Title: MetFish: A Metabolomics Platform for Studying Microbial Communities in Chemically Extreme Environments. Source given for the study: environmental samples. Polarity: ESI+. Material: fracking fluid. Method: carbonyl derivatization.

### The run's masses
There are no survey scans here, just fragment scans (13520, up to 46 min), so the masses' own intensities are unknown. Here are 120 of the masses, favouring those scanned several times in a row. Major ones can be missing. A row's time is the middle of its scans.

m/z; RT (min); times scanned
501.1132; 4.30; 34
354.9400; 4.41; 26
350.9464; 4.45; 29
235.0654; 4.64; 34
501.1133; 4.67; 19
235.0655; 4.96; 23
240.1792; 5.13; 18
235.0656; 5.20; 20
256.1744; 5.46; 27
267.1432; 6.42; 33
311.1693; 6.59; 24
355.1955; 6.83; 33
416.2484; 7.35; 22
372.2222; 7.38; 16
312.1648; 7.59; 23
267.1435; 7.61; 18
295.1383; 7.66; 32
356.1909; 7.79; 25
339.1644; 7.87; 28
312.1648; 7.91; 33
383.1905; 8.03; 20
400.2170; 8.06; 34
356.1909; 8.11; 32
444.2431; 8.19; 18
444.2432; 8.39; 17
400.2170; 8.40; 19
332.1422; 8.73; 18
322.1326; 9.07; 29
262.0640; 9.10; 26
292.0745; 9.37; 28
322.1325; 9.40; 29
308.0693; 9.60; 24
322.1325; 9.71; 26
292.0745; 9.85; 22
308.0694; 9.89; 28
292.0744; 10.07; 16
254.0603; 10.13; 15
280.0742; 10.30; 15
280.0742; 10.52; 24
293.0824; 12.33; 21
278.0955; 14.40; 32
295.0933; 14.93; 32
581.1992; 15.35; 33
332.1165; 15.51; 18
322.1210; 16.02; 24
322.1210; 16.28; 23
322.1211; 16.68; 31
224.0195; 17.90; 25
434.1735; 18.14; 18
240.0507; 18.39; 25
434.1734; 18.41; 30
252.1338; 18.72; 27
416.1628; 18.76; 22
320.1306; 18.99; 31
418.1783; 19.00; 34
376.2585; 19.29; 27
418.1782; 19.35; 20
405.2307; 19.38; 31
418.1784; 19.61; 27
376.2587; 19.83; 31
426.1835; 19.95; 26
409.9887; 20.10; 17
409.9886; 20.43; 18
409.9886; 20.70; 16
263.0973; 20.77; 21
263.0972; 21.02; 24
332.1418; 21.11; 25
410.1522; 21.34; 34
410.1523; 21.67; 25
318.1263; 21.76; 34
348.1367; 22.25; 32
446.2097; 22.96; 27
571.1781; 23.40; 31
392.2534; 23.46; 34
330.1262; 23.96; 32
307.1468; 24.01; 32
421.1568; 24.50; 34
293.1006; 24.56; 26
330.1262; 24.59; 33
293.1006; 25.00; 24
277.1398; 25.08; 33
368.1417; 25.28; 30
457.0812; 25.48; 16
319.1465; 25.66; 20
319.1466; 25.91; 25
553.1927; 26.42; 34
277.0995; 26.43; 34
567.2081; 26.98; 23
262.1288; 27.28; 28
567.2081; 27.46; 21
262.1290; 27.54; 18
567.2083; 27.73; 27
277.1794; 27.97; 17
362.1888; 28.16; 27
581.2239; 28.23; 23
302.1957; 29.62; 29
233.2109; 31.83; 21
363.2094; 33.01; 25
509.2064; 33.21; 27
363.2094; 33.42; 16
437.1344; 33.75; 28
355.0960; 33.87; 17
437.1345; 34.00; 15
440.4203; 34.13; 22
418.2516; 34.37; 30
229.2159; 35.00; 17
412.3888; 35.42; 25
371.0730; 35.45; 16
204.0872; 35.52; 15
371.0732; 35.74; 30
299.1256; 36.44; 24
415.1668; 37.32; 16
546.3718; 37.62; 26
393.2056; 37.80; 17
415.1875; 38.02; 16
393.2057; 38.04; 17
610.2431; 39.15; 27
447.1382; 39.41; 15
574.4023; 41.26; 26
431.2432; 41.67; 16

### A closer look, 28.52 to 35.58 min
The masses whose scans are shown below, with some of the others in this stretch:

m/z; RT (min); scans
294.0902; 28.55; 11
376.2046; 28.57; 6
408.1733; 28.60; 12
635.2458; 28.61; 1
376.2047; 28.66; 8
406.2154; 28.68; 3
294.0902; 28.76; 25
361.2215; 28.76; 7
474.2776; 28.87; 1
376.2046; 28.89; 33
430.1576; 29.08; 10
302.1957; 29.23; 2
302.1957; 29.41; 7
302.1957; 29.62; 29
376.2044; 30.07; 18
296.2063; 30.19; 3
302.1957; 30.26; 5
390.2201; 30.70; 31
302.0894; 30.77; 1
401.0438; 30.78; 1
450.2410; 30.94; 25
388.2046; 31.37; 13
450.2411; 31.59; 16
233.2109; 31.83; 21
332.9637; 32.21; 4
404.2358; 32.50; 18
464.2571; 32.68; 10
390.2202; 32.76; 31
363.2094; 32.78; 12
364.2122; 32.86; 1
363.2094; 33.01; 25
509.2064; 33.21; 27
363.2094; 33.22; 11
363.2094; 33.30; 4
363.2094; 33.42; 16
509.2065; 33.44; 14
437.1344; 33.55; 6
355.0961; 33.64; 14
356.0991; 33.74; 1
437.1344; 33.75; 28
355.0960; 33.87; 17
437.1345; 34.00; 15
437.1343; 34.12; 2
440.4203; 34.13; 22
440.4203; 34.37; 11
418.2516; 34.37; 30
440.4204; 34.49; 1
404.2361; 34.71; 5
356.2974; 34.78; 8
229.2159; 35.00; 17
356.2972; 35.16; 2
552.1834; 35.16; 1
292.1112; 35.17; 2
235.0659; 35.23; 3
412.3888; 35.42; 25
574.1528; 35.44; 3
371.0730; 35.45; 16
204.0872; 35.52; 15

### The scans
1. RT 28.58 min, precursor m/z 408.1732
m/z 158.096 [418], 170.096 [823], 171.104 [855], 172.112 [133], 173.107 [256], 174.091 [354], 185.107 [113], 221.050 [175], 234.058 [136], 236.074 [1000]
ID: Peaks explained: 172.112 C12H14N+, 158.096 C11H12N+. C23H26N3O2S+; most likely C23H25N3O2S as [M+H]+. No structure assigned. Confidence 0.82.

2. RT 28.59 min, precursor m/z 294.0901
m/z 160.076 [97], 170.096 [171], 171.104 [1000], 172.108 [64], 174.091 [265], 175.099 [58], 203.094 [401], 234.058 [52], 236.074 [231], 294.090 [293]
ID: Assigned ions: 234.058 C12H12NO2S+, 160.076 C10H10NO+. C13H16N3O3S+; most likely C13H15N3O3S as [M+H]+. No structure assigned. Confidence 0.98. Class: Naphthalenes.
Candidates for C13H15N3O3S [M+H]+, with the chance of each: CN(C)c1cccc2c(S(=O)(=O)NNC=O)cccc12 (in silico) (13%); other (87%)

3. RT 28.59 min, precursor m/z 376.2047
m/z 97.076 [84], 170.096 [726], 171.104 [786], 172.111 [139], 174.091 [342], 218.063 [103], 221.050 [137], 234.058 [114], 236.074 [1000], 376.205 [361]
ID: Peaks explained: 234.058 C12H12NO2S+, 218.063 C12H12NOS+, 172.111 C12H14N+, 97.076 C5H9N2+. C20H30N3O2S+; most likely C20H29N3O2S as [M+H]+. No structure assigned. Confidence 0.98. Class: Naphthalenes.

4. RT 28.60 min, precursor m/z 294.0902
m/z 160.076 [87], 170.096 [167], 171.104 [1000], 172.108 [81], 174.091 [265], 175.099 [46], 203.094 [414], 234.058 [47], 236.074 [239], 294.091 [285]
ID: Fragment formulas: 234.058 C12H12NO2S+, 160.076 C10H10NO+. C13H16N3O3S+; most likely C13H15N3O3S as [M+H]+. No structure assigned. Confidence 0.98. Class: Naphthalenes.
Candidates for C13H15N3O3S [M+H]+, with the chance of each: CN(C)c1cccc2c(S(=O)(=O)NNC=O)cccc12 (in silico) (13%); other (87%)

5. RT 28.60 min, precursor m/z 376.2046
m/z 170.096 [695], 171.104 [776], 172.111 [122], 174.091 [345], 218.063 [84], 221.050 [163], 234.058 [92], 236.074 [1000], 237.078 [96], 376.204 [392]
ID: Assigned ions: 234.058 C12H12NO2S+, 172.111 C12H14N+. C20H30N3O2S+; most likely C20H29N3O2S as [M+H]+. No structure assigned. Confidence 0.98. Class: Naphthalenes.

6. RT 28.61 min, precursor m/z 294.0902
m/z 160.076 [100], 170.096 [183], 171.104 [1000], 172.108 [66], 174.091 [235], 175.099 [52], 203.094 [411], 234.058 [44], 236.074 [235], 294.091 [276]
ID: Assigned ions: 234.058 C12H12NO2S+, 160.076 C10H10NO+. C13H16N3O3S+; most likely C13H15N3O3S as [M+H]+. No structure assigned. Confidence 0.98. Class: Naphthalenes.
Candidates for C13H15N3O3S [M+H]+, with the chance of each: CN(C)c1cccc2c(S(=O)(=O)NNC=O)cccc12 (in silico) (13%); other (87%)

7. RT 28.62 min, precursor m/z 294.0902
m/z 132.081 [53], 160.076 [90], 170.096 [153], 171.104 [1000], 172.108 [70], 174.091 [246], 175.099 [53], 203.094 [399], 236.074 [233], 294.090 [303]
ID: Fragment formulas: 160.076 C10H10NO+, 132.081 C9H10N+. C13H16N3O3S+; most likely C13H15N3O3S as [M+H]+. No structure assigned. Confidence 0.98. Class: Naphthalenes.
Candidates for C13H15N3O3S [M+H]+, with the chance of each: CN(C)c1cccc2c(S(=O)(=O)NNC=O)cccc12 (in silico) (13%); other (87%)

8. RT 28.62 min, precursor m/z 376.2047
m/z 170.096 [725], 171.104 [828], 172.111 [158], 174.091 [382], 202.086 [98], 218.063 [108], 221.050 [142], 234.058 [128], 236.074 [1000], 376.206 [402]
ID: Fragment formulas: 234.058 C12H12NO2S+, 172.111 C12H14N+. C20H30N3O2S+; most likely C20H29N3O2S as [M+H]+. No structure assigned. Confidence 0.98. Class: Naphthalenes.

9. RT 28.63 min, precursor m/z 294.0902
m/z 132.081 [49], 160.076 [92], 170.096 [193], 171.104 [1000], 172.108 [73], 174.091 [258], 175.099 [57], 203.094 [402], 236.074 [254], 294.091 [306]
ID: Assigned ions: 160.076 C10H10NO+, 132.081 C9H10N+. C13H16N3O3S+; most likely C13H15N3O3S as [M+H]+. No structure assigned. Confidence 0.98. Class: Naphthalenes.
Candidates for C13H15N3O3S [M+H]+, with the chance of each: CN(C)c1cccc2c(S(=O)(=O)NNC=O)cccc12 (in silico) (13%); other (87%)

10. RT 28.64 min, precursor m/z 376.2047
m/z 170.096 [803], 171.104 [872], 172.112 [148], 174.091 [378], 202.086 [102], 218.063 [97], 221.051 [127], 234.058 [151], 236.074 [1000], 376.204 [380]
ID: Assigned product ions: 234.058 C12H12NO2S+, 202.086 C12H12NO2+, 172.112 C12H14N+. C20H30N3O2S+; most likely C20H29N3O2S as [M+H]+. No structure assigned. Confidence 0.98. Class: Naphthalenes.

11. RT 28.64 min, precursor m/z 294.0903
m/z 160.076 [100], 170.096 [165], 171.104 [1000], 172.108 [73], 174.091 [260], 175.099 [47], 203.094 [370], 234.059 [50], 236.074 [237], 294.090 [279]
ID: Fragment formulas: 234.059 C12H12NO2S+, 160.076 C10H10NO+. C13H16N3O3S+; most likely C13H15N3O3S as [M+H]+. No structure assigned. Confidence 0.98. Class: Naphthalenes.
Candidates for C13H15N3O3S [M+H]+, with the chance of each: CN(C)c1cccc2c(S(=O)(=O)NNC=O)cccc12 (in silico) (13%); other (87%)

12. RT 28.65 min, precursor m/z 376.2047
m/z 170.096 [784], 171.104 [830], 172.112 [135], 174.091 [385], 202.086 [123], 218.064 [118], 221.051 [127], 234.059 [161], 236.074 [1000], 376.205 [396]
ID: C20H30N3O2S+; most likely C20H29N3O2S as [M+H]+. No structure assigned. Confidence 0.98. Class: Naphthalenes.

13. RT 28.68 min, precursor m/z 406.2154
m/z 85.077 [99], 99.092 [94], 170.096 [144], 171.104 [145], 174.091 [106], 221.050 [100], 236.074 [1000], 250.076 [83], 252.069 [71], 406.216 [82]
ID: Low-mass fragments fit 99.092 C5H11N2+, 85.077 C4H9N2+. Ranked ion formulas (unconfirmed): C21H32N3O3S+ 0.12.

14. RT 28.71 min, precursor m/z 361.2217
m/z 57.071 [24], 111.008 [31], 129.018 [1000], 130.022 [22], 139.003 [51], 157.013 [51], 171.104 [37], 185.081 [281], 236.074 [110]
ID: Assigned ions: 185.081 C9H13O4+, 157.013 C6H5O5+, 129.018 C5H5O4+, 111.008 C5H3O3+, 57.071 C4H9+. [M+H]+ of Tributyl citrate (C18H32O7); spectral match. CCCCOC(=O)CC(O)(CC(=O)OCCCC)C(=O)OCCCC. Compound class: Carboxylic acids and derivatives.

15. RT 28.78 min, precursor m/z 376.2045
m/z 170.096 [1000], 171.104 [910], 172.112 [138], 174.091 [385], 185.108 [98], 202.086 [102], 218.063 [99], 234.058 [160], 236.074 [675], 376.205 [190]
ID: Fragments: 234.058 C12H12NO2S+, 172.112 C12H14N+. C20H30N3O2S+; most likely C20H29N3O2S as [M+H]+. No structure assigned. Confidence 0.98. Class: Naphthalenes.

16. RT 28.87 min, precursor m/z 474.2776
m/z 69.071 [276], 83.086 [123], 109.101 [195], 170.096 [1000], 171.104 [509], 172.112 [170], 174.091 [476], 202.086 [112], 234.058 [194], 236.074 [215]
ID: Low-mass fragments fit 83.086 C6H11+, 69.071 C5H9+.

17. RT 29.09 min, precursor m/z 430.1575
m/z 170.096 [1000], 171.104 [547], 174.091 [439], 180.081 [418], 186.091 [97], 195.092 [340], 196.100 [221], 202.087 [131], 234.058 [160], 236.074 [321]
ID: Peaks explained: 202.087 C12H12NO2+, 195.092 C13H11N2+. Tentatively CN(C)c1cccc2c(S(=O)(=O)NN=C(c3ccccc3)c3ccccc3)cccc12 or a related isomer (C25H23N3O2S, [M+H]+). Confidence 0.51. Class: Naphthalenes.
Candidates for C25H23N3O2S [M+H]+, with the chance of each: CN(C)c1cccc2c(S(=O)(=O)NN=C(c3ccccc3)c3ccccc3)cccc12 (26%); other (74%)

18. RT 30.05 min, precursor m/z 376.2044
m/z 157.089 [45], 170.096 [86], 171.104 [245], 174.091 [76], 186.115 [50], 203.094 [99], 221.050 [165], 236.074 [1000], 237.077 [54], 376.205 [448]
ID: C20H30N3O2S+; most likely C20H29N3O2S as [M+H]+. No structure assigned. Confidence 0.84. Class: Naphthalenes.
Candidates for C20H29N3O2S [M+H]+, with the chance of each: CCCCCCCC=NNS(=O)(=O)c1cccc2c(N(C)C)cccc12 (in silico) (12%); CCCCCCC(C)=NNS(=O)(=O)c1cccc2c(N(C)C)cccc12 (in silico) (3%); other (85%)

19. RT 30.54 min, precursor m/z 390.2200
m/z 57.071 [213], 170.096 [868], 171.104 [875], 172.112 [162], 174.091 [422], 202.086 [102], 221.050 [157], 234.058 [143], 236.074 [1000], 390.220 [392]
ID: C21H32N3O2S+; most likely C21H31N3O2S as [M+H]+. No structure assigned. Confidence 0.97. Class: Naphthalenes.

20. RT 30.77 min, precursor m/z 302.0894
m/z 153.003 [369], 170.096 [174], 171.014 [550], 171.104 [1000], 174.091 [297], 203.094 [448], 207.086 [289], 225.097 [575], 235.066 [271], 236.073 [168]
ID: Ranked ion formulas (unconfirmed): C13H20NO3S2+ 0.13.

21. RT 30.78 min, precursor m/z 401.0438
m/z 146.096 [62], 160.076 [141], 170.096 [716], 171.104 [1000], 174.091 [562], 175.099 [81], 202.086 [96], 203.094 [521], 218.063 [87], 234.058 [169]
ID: Fragments: 234.058 C12H12NO2S+, 160.076 C10H10NO+. C19H17N2O2S3+; most likely C19H16N2O2S3 as [M+H]+. No structure assigned. Confidence 0.88.

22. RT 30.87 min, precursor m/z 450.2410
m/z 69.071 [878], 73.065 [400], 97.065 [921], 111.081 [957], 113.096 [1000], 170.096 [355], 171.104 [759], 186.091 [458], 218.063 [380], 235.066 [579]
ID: Peaks explained: 113.096 C7H13O+, 111.081 C7H11O+. C23H36N3O4S+; most likely C23H35N3O4S as [M+H]+. No structure assigned. Confidence 0.90.

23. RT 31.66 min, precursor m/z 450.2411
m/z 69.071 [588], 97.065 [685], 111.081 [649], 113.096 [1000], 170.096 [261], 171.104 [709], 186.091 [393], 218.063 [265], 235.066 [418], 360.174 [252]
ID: Assigned ions: 113.096 C7H13O+, 111.081 C7H11O+, 97.065 C6H9O+, 69.071 C5H9+. C23H36N3O4S+; most likely C23H35N3O4S as [M+H]+. No structure assigned. Confidence 0.90.

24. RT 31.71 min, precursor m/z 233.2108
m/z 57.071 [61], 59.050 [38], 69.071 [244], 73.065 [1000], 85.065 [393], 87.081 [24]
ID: Fragments: 85.065 C5H9O+, 73.065 C4H9O+. C13H29O3+; most likely C13H28O3 as [M+H]+. No structure assigned. Confidence 0.74.

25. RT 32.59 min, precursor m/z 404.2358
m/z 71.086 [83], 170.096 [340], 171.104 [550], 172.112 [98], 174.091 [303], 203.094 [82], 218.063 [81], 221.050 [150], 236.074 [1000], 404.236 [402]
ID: Peaks explained: 218.063 C12H12NOS+, 172.112 C12H14N+, 71.086 C5H11+. C22H34N3O2S+; most likely C22H33N3O2S as [M+H]+. No structure assigned. Confidence 0.78.
Candidates for C22H33N3O2S [M+H]+, with the chance of each: CCCCCCCCCC=NNS(=O)(=O)c1cccc2c(N(C)C)cccc12 (in silico) (16%); other (84%)

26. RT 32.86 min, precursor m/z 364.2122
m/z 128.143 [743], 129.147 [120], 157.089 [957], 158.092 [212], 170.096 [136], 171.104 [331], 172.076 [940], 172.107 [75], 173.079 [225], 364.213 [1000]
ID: Tentatively N,N-dibutyl-5-(dimethylamino)naphthalene-1-sulfonamide, CCCCN(CCCC)S(=O)(=O)c1cccc2c(N(C)C)cccc12 or a related isomer (C20H30N2O2S, [M+H]+). Confidence 0.52. Class: Naphthalenes. What was isolated is the M+1 isotope of that ion.

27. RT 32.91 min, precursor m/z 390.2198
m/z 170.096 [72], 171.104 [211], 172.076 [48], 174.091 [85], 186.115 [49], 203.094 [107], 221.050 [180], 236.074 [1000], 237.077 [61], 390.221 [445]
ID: C21H32N3O2S+; most likely C21H31N3O2S as [M+H]+. No structure assigned. Confidence 0.80.
Candidates for C21H31N3O2S [M+H]+, with the chance of each: CCCCCCCCC=NNS(=O)(=O)c1cccc2c(N(C)C)cccc12 (in silico) (13%); other (87%)

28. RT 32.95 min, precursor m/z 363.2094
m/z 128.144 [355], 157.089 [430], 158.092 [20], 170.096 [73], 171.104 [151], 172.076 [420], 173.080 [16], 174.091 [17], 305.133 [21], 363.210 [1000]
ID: Assigned product ions: 305.133 C16H21N2O2S+, 172.076 C11H10NO+, 128.144 C8H18N+. Tentatively N,N-dibutyl-5-(dimethylamino)naphthalene-1-sulfonamide, CCCCN(CCCC)S(=O)(=O)c1cccc2c(N(C)C)cccc12 or a related isomer (C20H30N2O2S, [M+H]+). Confidence 0.52. Class: Naphthalenes.
Candidates for C20H30N2O2S [M+H]+, with the chance of each: N,N-dibutyl-5-(dimethylamino)naphthalene-1-sulfonamide, CCCCN(CCCC)S(=O)(=O)c1cccc2c(N(C)C)cccc12 (19%); 5-(dimethylamino)-N-octylnaphthalene-1-sulfonamide, CCCCCCCCNS(=O)(=O)c1cccc2c(N(C)C)cccc12 (8%); other (73%)

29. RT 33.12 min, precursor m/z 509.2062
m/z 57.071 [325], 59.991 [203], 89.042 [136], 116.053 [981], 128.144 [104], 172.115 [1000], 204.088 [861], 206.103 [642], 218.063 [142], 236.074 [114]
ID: Low-mass fragments fit 128.144 C8H18N+, 57.071 C4H9+.

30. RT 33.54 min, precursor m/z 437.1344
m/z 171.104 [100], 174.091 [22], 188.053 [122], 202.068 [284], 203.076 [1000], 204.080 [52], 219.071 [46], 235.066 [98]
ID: Assigned product ions: 202.068 C12H12NS+, 188.053 C11H10NS+. C24H25N2O2S2+; most likely C24H24N2O2S2 as [M+H]+. No structure assigned. Confidence 0.78.
Candidates for C24H24N2O2S2 [M+H]+, with the chance of each: CN(C)c1cccc2c(SS(=O)(=O)c3cccc4c(N(C)C)cccc34)cccc12 (in silico) (15%); other (85%)

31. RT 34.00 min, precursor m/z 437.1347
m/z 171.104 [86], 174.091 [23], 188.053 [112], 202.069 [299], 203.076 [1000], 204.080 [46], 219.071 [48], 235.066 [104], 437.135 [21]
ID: Fragment formulas: 202.069 C12H12NS+, 188.053 C11H10NS+. C24H25N2O2S2+; most likely C24H24N2O2S2 as [M+H]+. No structure assigned. Confidence 0.78.
Candidates for C24H24N2O2S2 [M+H]+, with the chance of each: CN(C)c1cccc2c(SS(=O)(=O)c3cccc4c(N(C)C)cccc34)cccc12 (in silico) (15%); other (85%)

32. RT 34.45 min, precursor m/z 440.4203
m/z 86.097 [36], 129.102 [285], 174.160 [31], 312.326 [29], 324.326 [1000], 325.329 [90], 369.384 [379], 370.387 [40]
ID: Ranked ion formulas (unconfirmed): C26H54N3O2+ 0.61. The first would be C26H53N3O2 as [M+H]+. Under C26H54N3O2+: assigned ions: 369.384 C23H49N2O+, 324.326 C21H42NO+, 129.102 C6H13N2O+.

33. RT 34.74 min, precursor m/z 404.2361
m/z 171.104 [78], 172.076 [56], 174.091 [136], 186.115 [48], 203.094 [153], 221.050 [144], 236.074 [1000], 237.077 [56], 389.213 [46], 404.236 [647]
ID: C22H34N3O2S+; most likely C22H33N3O2S as [M+H]+. No structure assigned. Confidence 0.81.
Candidates for C22H33N3O2S [M+H]+, with the chance of each: CCCCCCCCCC=NNS(=O)(=O)c1cccc2c(N(C)C)cccc12 (in silico) (16%); other (84%)

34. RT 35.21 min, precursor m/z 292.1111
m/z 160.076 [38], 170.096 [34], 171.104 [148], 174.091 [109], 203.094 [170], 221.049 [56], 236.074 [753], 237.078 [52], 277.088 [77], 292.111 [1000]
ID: [M+H]+ of C14H17N3O2S; best candidate, uncertain: CC=NNS(=O)(=O)c1cccc2c(N(C)C)cccc12. Confidence 0.56. Class: Naphthalenes.
Candidates for C14H17N3O2S [M+H]+, with the chance of each: CC=NNS(=O)(=O)c1cccc2c(N(C)C)cccc12 (56%); other (44%)

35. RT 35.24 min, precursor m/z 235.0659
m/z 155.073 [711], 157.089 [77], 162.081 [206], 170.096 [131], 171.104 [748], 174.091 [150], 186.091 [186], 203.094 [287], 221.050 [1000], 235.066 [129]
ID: Ion formula probably C10H11N4OS+. Confidence 0.80.

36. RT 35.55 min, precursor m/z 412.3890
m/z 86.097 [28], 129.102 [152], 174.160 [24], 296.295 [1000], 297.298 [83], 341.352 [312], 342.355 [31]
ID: Assigned ions: 341.352 C21H45N2O+, 296.295 C19H38NO+, 129.102 C6H13N2O+. Ion formula probably C24H50N3O2+. Confidence 0.88.

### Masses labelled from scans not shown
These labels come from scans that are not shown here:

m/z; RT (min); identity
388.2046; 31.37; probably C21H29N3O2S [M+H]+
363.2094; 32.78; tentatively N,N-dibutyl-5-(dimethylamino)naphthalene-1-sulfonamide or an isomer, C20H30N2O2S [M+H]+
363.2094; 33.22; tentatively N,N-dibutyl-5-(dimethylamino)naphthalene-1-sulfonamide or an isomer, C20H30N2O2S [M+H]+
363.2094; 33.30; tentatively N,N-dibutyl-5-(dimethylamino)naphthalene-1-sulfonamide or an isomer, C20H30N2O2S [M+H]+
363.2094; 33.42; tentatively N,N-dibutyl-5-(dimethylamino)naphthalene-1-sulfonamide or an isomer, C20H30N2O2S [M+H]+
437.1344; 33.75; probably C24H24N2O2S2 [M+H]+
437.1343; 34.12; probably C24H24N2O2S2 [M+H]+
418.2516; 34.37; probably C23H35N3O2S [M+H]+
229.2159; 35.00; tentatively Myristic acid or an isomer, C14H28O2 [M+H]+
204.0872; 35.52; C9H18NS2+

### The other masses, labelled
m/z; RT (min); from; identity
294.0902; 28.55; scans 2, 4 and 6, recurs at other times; probably C13H15N3O3S [M+H]+ (perhaps background, or a peak's tail)
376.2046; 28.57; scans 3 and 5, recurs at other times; probably C20H29N3O2S [M+H]+ (perhaps background, or a peak's tail)
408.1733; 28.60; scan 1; probably C23H25N3O2S [M+H]+
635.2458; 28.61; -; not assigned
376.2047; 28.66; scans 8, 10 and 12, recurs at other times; probably C20H29N3O2S [M+H]+ (perhaps background, or a peak's tail)
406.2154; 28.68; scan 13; not assigned
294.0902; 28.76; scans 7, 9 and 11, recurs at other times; probably C13H15N3O3S [M+H]+ (perhaps background, or a peak's tail)
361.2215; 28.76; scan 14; putatively Tributyl citrate, C18H32O7 [M+H]+, usually a lab contaminant
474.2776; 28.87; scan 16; not assigned
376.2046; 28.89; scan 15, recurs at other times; probably C20H29N3O2S [M+H]+ (perhaps background, or a peak's tail)
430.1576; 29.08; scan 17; tentatively CN(C)c1cccc2c(S(=O)(=O)NN=C(c3ccccc3)c3ccccc3)cccc12 or an isomer, C25H23N3O2S [M+H]+
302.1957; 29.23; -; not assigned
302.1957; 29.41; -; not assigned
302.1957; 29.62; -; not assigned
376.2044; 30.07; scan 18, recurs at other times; probably C20H29N3O2S [M+H]+ (perhaps background, or a peak's tail)
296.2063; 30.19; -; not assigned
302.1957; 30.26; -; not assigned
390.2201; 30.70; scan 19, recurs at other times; probably C21H31N3O2S [M+H]+ (perhaps background, or a peak's tail)
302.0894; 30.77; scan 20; not assigned
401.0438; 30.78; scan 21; probably C19H16N2O2S3 [M+H]+
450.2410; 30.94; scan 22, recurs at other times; probably C23H35N3O4S [M+H]+ (perhaps background, or a peak's tail)
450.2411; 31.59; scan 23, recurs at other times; probably C23H35N3O4S [M+H]+ (perhaps background, or a peak's tail)
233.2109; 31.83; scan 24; probably C13H28O3 [M+H]+
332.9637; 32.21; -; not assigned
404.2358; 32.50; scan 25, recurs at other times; probably C22H33N3O2S [M+H]+ (perhaps background, or a peak's tail)
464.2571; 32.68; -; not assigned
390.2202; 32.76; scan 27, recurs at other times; probably C21H31N3O2S [M+H]+ (perhaps background, or a peak's tail)
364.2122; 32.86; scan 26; perhaps an isotope peak of C20H31N2O2S+
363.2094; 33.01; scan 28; tentatively N,N-dibutyl-5-(dimethylamino)naphthalene-1-sulfonamide or an isomer, C20H30N2O2S [M+H]+
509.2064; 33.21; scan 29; not assigned
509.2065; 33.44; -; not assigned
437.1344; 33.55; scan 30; probably C24H24N2O2S2 [M+H]+
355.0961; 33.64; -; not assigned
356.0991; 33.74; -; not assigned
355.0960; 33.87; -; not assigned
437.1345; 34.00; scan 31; probably C24H24N2O2S2 [M+H]+
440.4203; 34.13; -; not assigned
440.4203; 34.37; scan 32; not assigned
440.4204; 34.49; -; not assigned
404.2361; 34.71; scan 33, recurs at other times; probably C22H33N3O2S [M+H]+ (perhaps background, or a peak's tail)
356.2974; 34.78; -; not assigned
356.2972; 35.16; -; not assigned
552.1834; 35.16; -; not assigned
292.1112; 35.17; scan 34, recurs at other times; tentatively CC=NNS(=O)(=O)c1cccc2c(N(C)C)cccc12, C14H17N3O2S [M+H]+ (perhaps background, or a peak's tail)
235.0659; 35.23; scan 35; tentatively C10H11N4OS+
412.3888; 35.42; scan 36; tentatively C24H50N3O2+
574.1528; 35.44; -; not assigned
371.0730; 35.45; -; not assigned